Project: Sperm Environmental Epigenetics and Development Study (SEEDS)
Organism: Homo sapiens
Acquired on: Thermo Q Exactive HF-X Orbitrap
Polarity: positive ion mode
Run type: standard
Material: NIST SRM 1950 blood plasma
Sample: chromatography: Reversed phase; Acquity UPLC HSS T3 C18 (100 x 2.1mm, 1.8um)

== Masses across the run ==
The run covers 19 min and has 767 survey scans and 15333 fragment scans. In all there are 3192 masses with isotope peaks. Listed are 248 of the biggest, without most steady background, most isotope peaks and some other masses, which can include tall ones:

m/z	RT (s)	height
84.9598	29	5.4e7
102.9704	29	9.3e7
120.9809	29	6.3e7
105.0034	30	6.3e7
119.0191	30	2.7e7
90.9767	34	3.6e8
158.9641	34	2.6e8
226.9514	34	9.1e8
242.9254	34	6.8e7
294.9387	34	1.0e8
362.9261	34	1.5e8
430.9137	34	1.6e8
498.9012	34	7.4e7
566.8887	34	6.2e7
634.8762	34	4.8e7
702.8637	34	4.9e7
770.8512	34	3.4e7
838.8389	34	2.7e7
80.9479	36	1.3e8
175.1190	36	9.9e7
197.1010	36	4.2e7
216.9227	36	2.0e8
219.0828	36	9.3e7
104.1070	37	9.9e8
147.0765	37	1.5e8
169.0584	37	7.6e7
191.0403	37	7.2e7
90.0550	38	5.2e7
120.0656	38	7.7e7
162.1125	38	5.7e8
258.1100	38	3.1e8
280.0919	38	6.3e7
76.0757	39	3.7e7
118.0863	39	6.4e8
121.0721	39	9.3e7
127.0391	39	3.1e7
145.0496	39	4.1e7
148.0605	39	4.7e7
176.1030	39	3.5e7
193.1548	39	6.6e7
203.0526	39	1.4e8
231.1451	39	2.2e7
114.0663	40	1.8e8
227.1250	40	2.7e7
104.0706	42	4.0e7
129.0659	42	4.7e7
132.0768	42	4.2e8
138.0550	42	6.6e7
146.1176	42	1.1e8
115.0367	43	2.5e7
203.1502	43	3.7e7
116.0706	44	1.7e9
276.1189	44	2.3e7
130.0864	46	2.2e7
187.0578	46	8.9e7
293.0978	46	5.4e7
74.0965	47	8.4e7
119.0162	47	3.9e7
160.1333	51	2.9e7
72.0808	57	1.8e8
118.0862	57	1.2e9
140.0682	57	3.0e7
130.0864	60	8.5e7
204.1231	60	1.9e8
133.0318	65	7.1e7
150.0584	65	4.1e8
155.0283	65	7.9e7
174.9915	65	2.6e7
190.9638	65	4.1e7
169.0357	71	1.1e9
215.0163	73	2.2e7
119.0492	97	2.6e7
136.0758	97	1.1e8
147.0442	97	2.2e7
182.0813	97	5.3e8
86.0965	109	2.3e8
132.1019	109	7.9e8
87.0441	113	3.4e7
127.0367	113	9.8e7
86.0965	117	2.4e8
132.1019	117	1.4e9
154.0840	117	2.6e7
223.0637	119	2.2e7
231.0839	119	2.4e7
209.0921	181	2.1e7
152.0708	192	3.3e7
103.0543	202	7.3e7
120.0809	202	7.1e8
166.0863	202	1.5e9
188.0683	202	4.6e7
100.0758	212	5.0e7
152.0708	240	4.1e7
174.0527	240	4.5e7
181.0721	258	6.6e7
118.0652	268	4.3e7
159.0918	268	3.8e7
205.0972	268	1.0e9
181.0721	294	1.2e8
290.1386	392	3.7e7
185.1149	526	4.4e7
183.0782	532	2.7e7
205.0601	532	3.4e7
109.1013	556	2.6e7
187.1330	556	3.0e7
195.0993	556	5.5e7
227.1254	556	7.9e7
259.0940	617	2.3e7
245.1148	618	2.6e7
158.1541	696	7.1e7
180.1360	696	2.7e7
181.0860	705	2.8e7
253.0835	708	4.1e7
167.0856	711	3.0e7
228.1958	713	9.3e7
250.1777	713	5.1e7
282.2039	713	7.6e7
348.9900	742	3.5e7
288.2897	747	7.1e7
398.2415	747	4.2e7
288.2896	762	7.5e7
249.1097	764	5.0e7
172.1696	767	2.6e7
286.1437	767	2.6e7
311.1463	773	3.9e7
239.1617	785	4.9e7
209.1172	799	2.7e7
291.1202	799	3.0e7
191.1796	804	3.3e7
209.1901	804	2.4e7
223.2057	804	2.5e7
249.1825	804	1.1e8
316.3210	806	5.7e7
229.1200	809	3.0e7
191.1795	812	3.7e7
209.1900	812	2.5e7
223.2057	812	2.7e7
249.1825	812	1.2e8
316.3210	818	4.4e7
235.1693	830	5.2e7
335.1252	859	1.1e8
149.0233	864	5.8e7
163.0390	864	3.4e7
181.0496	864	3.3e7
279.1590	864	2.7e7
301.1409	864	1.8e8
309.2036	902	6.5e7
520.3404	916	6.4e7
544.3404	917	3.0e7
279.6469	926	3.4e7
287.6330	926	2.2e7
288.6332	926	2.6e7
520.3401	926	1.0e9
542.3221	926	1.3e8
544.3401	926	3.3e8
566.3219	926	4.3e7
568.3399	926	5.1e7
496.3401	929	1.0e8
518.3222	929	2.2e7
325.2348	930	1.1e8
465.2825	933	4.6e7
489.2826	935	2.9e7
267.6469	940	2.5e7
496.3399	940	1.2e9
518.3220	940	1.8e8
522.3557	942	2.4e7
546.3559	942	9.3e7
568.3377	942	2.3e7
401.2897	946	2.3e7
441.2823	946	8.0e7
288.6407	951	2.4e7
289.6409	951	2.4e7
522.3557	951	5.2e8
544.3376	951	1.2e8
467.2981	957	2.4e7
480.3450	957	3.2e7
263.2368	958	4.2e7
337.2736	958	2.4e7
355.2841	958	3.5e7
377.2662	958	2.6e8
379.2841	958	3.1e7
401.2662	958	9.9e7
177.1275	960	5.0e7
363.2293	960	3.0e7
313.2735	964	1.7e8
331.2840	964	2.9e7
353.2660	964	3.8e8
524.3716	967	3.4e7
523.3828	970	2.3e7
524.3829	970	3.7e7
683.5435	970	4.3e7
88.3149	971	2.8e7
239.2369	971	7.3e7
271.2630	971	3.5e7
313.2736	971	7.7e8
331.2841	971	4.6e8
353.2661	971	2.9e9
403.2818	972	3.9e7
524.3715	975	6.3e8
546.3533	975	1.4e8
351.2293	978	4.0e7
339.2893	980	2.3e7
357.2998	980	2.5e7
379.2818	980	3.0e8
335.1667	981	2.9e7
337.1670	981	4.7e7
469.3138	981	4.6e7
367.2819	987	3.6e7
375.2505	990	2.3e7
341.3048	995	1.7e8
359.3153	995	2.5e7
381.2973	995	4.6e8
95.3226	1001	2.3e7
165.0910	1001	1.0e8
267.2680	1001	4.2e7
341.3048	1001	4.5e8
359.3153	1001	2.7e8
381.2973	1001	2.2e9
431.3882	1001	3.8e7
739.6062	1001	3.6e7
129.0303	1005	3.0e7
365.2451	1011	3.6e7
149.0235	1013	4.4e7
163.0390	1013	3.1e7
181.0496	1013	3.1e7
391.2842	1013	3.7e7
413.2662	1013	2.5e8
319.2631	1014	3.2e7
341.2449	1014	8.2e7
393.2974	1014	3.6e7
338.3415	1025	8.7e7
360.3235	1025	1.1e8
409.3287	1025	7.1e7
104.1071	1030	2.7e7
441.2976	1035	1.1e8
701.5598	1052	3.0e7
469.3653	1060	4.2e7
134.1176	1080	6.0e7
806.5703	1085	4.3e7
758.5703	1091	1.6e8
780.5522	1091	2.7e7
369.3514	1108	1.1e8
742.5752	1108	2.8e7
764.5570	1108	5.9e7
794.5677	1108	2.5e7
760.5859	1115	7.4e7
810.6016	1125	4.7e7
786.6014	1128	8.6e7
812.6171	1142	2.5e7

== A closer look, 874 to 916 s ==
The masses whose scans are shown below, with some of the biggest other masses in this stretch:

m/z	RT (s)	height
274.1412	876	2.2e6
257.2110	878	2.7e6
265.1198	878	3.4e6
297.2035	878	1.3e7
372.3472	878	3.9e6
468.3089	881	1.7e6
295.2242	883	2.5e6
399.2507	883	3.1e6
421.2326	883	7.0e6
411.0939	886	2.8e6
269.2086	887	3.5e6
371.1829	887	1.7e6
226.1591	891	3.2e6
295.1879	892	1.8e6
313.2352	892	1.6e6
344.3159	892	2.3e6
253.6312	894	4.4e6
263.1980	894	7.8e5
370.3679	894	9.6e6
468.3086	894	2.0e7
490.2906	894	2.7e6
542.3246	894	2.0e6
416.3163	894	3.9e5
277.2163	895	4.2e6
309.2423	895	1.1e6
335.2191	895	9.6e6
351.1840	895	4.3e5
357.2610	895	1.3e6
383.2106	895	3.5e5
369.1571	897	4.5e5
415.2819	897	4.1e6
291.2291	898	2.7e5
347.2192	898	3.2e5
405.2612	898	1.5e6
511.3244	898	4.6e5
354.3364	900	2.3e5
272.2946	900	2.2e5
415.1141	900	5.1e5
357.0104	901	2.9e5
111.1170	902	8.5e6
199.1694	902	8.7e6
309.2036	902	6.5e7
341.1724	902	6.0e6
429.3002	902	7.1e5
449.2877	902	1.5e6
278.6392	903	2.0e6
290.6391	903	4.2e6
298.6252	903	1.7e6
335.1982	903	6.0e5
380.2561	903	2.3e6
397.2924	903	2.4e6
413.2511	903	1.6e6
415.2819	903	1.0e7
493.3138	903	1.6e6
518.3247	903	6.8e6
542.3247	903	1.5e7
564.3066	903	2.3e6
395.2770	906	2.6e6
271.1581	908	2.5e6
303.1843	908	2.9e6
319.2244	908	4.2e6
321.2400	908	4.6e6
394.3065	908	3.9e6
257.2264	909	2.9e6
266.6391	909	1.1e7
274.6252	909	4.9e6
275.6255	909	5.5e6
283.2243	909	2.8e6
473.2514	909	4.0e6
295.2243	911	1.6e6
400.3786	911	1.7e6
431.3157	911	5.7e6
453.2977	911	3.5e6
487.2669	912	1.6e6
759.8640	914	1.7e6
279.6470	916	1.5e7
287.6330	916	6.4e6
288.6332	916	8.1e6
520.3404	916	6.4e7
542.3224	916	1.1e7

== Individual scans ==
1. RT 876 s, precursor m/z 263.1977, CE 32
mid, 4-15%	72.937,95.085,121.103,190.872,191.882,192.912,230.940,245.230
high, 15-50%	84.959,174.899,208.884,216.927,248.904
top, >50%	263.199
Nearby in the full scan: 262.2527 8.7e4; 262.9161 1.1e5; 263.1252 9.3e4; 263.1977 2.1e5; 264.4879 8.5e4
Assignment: Reads as inorganic or metal-containing ion. A better scan would help confirm this. The spectrum may be mixed.

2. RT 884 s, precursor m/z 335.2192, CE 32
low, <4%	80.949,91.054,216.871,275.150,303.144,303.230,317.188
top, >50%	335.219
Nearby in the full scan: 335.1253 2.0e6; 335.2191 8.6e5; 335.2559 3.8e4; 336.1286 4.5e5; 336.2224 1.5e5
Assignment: Ion formula probably C20H31O4+. The spectrum may be mixed.

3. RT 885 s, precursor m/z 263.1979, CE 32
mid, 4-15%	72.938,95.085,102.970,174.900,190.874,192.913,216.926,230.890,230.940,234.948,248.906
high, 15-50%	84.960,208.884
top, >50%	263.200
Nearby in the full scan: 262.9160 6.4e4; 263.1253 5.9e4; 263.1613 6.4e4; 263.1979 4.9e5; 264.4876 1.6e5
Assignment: Reads as inorganic or metal-containing ion.

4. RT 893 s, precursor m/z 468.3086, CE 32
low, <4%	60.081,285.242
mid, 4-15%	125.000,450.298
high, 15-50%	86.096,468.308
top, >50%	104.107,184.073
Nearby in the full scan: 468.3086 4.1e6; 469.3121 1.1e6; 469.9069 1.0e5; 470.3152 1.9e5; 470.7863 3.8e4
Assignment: LPC 14:0, C22H46NO7P, [M+H]+; lysophosphatidylcholine by its class-specific fragments.
Peak assignments:
- 86.096 C5H12N+
- 104.107 C5H14NO+
- 125.000 C2H6O4P+
- 184.073 C5H15NO4P+
- 450.298 C22H45NO6P+ (loss of H2O)
- 468.308 C22H47NO7P+ precursor

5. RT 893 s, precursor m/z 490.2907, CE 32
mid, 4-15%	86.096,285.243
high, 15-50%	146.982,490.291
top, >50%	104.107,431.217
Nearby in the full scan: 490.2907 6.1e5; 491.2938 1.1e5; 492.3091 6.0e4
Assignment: Elutes with scan 4, and the two masses fit one molecule, C22H46NO7P, as [M+H]+ there and [M+Na]+ here. Lipid LPC 14:0 (C22H46NO7P, [M+Na]+), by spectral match. Branching and the place of the chain on the backbone are not determined.
Peak assignments:
- 86.096 C5H12N+
- 104.107 C5H14NO+
- 146.982 C2H5NaO4P+
- 285.243 C17H33O3+
- 431.217 C19H37NaO7P+ (loss of C3H9N)
- 490.291 C22H46NNaO7P+ precursor

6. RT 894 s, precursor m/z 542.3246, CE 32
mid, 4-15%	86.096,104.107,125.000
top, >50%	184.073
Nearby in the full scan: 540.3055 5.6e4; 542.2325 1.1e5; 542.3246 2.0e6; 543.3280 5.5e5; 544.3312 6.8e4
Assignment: Lipid: LPC 20:5 (C28H48NO7P, [M+H]+).
Peak assignments:
- 86.096 C5H12N+
- 104.107 C5H14NO+
- 125.000 C2H6O4P+
- 184.073 C5H15NO4P+

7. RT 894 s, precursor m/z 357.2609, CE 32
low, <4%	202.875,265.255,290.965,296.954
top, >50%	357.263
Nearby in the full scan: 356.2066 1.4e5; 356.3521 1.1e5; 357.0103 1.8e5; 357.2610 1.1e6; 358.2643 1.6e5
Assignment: Composition C18H38NaO5+; not identified further. This ion alone may not settle the call.

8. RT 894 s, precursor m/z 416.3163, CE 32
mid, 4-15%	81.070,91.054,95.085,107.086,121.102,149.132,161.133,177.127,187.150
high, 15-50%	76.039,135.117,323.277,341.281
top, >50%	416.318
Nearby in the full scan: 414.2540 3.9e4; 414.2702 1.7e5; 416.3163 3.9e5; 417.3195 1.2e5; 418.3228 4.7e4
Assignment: Composition C26H42NO3+; not identified further.
Peak assignments:
- 76.039 C2H6NO2+
- 81.070 C6H9+
- 91.054 C7H7+
- 95.085 C7H11+
- 107.086 C8H11+
- 121.102 C9H13+
- 135.117 C10H15+
- 149.132 C11H17+
- 161.133 C12H17+
- 177.127 C12H17O+
- 416.318 C26H42NO3+ precursor

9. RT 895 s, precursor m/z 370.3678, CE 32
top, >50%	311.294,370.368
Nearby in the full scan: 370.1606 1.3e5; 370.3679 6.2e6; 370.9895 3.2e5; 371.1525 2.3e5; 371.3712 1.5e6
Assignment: [M]+ of C23H48NO2; probably Choline stearate, CCCCCCCCCCCCCCCCCC(=O)OCC[N+](C)(C)C or a near isomer.
Peak assignments:
- 311.294 C20H39O2+ (loss of C3H9N)
- 370.368 C23H48NO2+ precursor

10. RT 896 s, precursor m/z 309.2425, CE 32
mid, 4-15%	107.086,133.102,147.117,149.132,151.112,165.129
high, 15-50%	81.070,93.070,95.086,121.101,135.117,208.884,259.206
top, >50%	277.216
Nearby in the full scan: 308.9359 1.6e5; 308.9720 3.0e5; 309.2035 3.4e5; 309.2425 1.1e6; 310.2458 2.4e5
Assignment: Composition C19H33O3+; not identified further.
Peak assignments:
- 81.070 C6H9+
- 93.070 C7H9+
- 95.086 C7H11+
- 107.086 C8H11+
- 121.101 C9H13+ (loss of C10H20O3)
- 133.102 C10H13+ (loss of C9H20O3)
- 135.117 C10H15+ (loss of C9H18O3)
- 147.117 C11H15+ (loss of C8H18O3)
- 149.132 C11H17+ (loss of C8H16O3)
- 151.112 C10H15O+ (loss of C9H18O2)
- 259.206 C18H27O+
- 277.216 C18H29O2+ (loss of CH4O)

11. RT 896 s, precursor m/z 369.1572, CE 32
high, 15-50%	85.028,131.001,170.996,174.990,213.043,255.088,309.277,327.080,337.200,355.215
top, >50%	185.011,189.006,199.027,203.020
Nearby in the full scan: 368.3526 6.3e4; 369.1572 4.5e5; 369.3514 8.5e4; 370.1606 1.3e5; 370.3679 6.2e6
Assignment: Reads as metal adduct ion.

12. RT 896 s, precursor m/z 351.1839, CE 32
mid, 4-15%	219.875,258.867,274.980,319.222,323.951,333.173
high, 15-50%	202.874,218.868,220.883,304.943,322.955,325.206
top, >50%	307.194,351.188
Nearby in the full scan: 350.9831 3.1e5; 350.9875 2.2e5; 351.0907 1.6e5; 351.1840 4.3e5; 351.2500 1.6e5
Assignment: Neutral losses: CO2 to 307.194. The spectrum may be mixed.

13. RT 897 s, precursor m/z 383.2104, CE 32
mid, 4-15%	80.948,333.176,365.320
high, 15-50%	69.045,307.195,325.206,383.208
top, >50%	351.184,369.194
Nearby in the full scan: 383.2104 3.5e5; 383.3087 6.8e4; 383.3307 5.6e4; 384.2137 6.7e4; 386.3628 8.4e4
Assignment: Neutral losses: CH4O to 351.184. Low-mass fragments fit 69.045 C3H5N2+.

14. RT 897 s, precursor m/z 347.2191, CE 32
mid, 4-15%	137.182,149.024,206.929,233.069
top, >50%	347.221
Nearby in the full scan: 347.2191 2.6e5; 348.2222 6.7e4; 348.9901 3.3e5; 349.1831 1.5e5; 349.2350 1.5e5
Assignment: Composition C19H32NaO4+; not identified further. This ion alone may not settle the call.

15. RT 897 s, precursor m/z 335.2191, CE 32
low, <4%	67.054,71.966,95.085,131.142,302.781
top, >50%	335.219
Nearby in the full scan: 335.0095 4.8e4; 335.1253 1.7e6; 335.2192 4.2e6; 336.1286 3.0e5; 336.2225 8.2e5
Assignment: Composition C18H32NaO4+; not identified further. This ion alone may not settle the call.

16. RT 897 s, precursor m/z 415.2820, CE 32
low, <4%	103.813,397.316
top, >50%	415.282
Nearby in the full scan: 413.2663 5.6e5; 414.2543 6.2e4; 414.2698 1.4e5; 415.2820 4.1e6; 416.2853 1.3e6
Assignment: Composition C24H40NaO4+; not identified further. This ion alone may not settle the call.

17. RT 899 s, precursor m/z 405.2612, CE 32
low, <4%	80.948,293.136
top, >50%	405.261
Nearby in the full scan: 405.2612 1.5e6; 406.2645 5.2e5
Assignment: Likely Triton X-45(n=4), CC(C)(C)CC(C)(C)c1ccc(OCCOCCOCCOCCO)cc1 (C22H38O5, [M+Na]+). This ion alone may not settle the call.
Peak assignments:
- 293.136 C14H22NaO5+ (loss of C8H16)
- 405.261 C22H38NaO5+ precursor

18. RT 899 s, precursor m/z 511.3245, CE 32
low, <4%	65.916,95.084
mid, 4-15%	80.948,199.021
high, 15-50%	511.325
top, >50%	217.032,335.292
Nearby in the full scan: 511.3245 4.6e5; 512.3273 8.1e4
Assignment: Ion formula probably C26H48NaO8+.
Peak assignments:
- 199.021 C6H8NaO6+
- 217.032 C6H10NaO7+
- 335.292 C20H40NaO2+ (loss of C6H8O6)
- 511.325 C26H48NaO8+ precursor

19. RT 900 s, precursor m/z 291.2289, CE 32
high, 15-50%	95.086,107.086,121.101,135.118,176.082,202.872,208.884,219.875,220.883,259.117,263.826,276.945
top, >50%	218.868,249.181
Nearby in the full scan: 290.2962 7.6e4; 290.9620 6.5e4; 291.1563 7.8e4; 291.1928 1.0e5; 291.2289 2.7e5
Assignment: Low-mass fragments fit 95.086 C7H11+.

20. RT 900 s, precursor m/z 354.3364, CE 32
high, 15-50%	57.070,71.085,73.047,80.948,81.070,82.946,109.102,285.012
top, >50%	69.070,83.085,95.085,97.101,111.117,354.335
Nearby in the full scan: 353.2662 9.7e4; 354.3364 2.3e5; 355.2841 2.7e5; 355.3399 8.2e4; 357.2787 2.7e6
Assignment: Composition C22H44NO2+; not identified further.
Peak assignments:
- 57.070 C4H9+
- 69.070 C5H9+
- 71.085 C5H11+
- 81.070 C6H9+
- 83.085 C6H11+
- 95.085 C7H11+
- 97.101 C7H13+
- 109.102 C8H13+
- 111.117 C8H15+
- 354.335 C22H44NO2+ precursor

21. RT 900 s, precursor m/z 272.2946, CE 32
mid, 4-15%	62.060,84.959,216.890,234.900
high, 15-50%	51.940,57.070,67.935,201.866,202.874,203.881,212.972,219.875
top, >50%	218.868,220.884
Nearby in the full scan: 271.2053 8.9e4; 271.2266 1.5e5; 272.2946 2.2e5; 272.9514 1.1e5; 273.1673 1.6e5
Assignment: Reads as inorganic or metal-containing ion. A better scan would help confirm this.

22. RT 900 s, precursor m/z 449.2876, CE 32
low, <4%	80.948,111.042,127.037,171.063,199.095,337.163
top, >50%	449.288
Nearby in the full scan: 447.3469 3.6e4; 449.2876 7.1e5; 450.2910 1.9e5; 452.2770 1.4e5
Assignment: [M+Na]+ of C24H42O6; best candidate, uncertain: CC(C)(C)CC(C)(C)c1ccc(OCCOCCOCCOCCOCCO)cc1.
Peak assignments:
- 111.042 C4H8NaO2+
- 127.037 C4H8NaO3+
- 171.063 C6H12NaO4+
- 199.095 C8H16NaO4+
- 337.163 C16H26NaO6+ (loss of C8H16)
- 449.288 C24H42NaO6+ precursor
Candidates for C24H42O6 [M+Na]+, with the chance of each:
- CC(C)(C)CC(C)(C)c1ccc(OCCOCCOCCOCCOCCO)cc1 0.62
- CCCCCC(C)(C)c1ccc(OCCOCCOCCOCCOCCO)cc1 0.05
- CCOCCOCCOCC(OCCO)Oc1ccc(C(C)(C)CC(C)(C)C)cc1 0.04
- other 0.29

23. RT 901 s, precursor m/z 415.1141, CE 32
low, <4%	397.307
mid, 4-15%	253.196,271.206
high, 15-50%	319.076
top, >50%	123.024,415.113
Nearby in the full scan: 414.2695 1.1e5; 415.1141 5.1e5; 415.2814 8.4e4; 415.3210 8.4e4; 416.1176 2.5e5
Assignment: C26H17F2O3+; most likely C26H16F2O3 as [M+H]+. No structure assigned.
Peak assignments:
- 123.024 C7H4FO+
- 415.113 C26H17F2O3+ precursor

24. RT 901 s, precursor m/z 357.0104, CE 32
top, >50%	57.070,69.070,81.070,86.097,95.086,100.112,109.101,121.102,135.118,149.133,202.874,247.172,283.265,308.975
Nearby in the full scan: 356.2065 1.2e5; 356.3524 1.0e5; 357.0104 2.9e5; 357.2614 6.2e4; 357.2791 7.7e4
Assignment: Reads as inorganic or metal-containing ion. A better scan would help confirm this. The spectrum may be mixed.

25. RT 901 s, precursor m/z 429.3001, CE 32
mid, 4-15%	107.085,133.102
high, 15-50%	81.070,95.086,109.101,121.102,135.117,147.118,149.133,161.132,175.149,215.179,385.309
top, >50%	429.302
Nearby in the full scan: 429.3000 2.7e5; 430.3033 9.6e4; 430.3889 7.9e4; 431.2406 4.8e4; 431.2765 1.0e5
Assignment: Composition C27H41O4+; not identified further. Likely class: Steroids and steroid derivatives.
Peak assignments:
- 81.070 C6H9+
- 95.086 C7H11+
- 107.085 C8H11+
- 109.101 C8H13+
- 121.102 C9H13+
- 133.102 C10H13+
- 135.117 C10H15+
- 147.118 C11H15+
- 149.133 C11H17+
- 161.132 C12H17+
- 175.149 C13H19+
- 215.179 C16H23+
- 429.302 C27H41O4+ precursor

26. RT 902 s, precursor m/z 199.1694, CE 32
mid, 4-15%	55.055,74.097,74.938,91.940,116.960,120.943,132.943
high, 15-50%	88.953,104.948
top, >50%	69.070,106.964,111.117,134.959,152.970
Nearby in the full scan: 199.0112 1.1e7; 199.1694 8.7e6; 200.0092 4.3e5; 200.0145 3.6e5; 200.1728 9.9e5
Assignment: Composition C12H23O2+; not identified further. Much of the strong signal is not assigned to this ion. The spectrum may be mixed.

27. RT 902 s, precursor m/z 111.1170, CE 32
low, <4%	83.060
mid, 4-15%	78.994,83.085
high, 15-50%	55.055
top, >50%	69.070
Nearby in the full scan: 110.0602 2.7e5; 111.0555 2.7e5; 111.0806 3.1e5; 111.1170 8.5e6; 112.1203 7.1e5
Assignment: Composition C8H15+; not identified further.
Peak assignments:
- 55.055 C4H7+ (loss of C4H8)
- 69.070 C5H9+ (loss of C3H6)
- 83.085 C6H11+ (loss of C2H4)

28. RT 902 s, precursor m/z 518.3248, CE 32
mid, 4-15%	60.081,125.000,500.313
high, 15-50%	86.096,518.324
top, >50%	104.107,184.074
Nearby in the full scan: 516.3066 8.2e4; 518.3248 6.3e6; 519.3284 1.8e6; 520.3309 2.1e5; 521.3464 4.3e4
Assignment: [M+H]+ of LPC 18:3, C26H48NO7P (rule-based lipid annotation). Double-bond position and branching are not determined.
Peak assignments:
- 60.081 C3H10N+
- 86.096 C5H12N+
- 104.107 C5H14NO+
- 125.000 C2H6O4P+
- 184.074 C5H15NO4P+
- 500.313 C26H47NO6P+ (loss of H2O)
- 518.324 C26H49NO7P+ precursor

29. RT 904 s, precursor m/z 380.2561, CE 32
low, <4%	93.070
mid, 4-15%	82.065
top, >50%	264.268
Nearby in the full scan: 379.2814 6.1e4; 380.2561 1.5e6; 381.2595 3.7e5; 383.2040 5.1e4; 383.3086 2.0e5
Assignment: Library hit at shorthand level: SPBP 18:1;O2 | C18H38NO5P | [M+H]+. The places of the oxygens and of any double bond are not determined.
Peak assignments:
- 82.065 C5H8N+
- 93.070 C7H9+

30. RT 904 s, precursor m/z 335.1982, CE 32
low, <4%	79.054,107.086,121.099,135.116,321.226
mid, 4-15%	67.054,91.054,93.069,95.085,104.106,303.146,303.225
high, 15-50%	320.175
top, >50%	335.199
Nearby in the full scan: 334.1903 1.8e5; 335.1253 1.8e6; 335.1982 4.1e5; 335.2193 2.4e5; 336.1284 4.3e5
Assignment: [M+Na]+ of C21H28O2: dydrogesterone, CC(=O)C1CCC2C3C=CC4=CC(=O)CCC4(C)C3CCC12C, or an isomer much like it.
Peak assignments:
- 67.054 C5H7+
- 79.054 C6H7+
- 91.054 C7H7+
- 93.069 C7H9+
- 95.085 C7H11+
- 107.086 C8H11+
- 320.175 C20H25NaO2+•
- 335.199 C21H28NaO2+ precursor
Candidates for C21H28O2 [M+Na]+, with the chance of each:
- dydrogesterone, CC(=O)C1CCC2C3C=CC4=CC(=O)CCC4(C)C3CCC12C 0.13
- Guggulsterone e, CC=C1C(=O)CC2C3CCC4=CC(=O)CCC4(C)C3CCC12C 0.04
- other 0.83

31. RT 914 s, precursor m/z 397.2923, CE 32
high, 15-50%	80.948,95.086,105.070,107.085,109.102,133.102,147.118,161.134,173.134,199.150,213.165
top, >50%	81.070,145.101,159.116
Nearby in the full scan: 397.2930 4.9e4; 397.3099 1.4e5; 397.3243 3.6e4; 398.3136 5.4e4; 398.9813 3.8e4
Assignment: Ion formula probably C23H41O5+. The spectrum may be mixed.
Peak assignments:
- 81.070 C6H9+
- 95.086 C7H11+
- 105.070 C8H9+
- 107.085 C8H11+
- 109.102 C8H13+
- 133.102 C10H13+
- 145.101 C11H13+
- 159.116 C12H15+
- 213.165 C16H21+

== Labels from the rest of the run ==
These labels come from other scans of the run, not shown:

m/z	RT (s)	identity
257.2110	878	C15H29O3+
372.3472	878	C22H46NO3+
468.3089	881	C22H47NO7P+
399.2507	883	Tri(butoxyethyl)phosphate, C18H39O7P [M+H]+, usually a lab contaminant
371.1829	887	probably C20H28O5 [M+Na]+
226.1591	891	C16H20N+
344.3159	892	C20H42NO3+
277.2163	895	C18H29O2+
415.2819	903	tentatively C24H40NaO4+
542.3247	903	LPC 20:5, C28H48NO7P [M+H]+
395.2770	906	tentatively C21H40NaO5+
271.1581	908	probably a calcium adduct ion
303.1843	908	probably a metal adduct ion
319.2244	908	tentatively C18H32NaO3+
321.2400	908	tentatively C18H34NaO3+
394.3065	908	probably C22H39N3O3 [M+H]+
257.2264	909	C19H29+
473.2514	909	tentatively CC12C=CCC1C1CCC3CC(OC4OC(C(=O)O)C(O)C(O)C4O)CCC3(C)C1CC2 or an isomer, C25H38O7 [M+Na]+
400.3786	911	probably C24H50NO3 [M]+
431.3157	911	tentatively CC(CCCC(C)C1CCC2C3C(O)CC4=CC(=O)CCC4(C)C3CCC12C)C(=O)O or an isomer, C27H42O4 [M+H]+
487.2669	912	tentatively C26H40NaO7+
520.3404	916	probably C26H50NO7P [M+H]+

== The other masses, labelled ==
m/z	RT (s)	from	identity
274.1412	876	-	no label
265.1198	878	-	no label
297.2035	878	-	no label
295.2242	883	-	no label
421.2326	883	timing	probably [M+Na]+ of the molecule that gives 399.2507 (Tri(butoxyethyl)phosphate), usually a lab contaminant
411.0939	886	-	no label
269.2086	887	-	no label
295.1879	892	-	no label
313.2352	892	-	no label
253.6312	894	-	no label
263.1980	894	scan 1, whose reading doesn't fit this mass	no label
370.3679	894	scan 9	likely Choline stearate or an isomer, C23H48NO2 [M]+
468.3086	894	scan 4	LPC 14:0, C22H46NO7P [M+H]+
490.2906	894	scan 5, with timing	probably [M+Na]+ of the molecule that gives 468.3086 (LPC 14:0)
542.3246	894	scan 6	LPC 20:5, C28H48NO7P [M+H]+
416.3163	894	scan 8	C26H42NO3+
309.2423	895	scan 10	C19H33O3+
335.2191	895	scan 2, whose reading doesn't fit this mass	no label
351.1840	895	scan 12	no label
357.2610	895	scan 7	probably C18H38NaO5+
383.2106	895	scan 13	no label
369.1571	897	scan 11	probably a metal adduct ion
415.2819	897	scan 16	probably C24H40NaO4+
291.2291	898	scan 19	no label
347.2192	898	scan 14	probably C19H32NaO4+
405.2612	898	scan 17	likely Triton X-45(n=4), C22H38O5 [M+Na]+, usually a lab contaminant
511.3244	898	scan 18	tentatively C26H48NaO8+
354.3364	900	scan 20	C22H44NO2+
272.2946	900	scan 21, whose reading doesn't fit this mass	no label
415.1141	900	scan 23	probably C26H16F2O3 [M+H]+
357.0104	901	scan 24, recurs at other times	probably an inorganic or metal-containing ion (perhaps background, or a peak's tail)
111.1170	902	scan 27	C8H15+
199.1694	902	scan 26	probably C12H23O2+ (the spectrum may be mixed)
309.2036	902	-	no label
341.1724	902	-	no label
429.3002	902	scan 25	C27H41O4+
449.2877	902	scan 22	tentatively CC(C)(C)CC(C)(C)c1ccc(OCCOCCOCCOCCOCCO)cc1, C24H42O6 [M+Na]+, usually a lab contaminant
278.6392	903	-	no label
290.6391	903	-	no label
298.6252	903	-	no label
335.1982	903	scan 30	dydrogesterone or an isomer, C21H28O2 [M+Na]+
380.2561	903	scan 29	putatively SPBP 18:1;O2, C18H38NO5P [M+H]+
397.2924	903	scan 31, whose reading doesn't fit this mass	no label
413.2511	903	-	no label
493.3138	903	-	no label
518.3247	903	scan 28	LPC 18:3, C26H48NO7P [M+H]+
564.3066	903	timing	probably [M+Na]+ of the molecule that gives 542.3247 (LPC 20:5)
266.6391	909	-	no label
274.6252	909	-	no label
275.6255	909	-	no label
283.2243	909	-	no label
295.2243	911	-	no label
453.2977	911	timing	probably [M+Na]+ of the molecule that gives 431.3157 (C27H42O4)
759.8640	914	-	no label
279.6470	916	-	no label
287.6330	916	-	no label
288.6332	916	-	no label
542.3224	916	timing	probably [M+Na]+ of the molecule that gives 520.3404 (C26H50NO7P)

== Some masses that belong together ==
- At 883 s, 2 masses probably come from one molecule, Tri(butoxyethyl)phosphate (C18H39O7P), usually a lab contaminant: 399.2507 [M+H]+ and 421.2326 [M+Na]+.
- At 894 s, 2 masses probably come from one molecule, LPC 14:0 (C22H46NO7P): 468.3086 [M+H]+ and 490.2906 [M+Na]+.
- At 903 s, 2 masses probably come from one molecule, LPC 20:5 (C28H48NO7P): 542.3247 [M+H]+ and 564.3066 [M+Na]+.
- At 911 s, 2 masses probably come from one molecule, tentatively CC(CCCC(C)C1CCC2C3C(O)CC4=CC(=O)CCC4(C)C3CCC12C)C(=O)O or an isomer (C27H42O4): 431.3157 [M+H]+ and 453.2977 [M+Na]+.
- At 916 s, 2 masses probably come from one molecule, C26H50NO7P: 520.3404 [M+H]+ and 542.3224 [M+Na]+.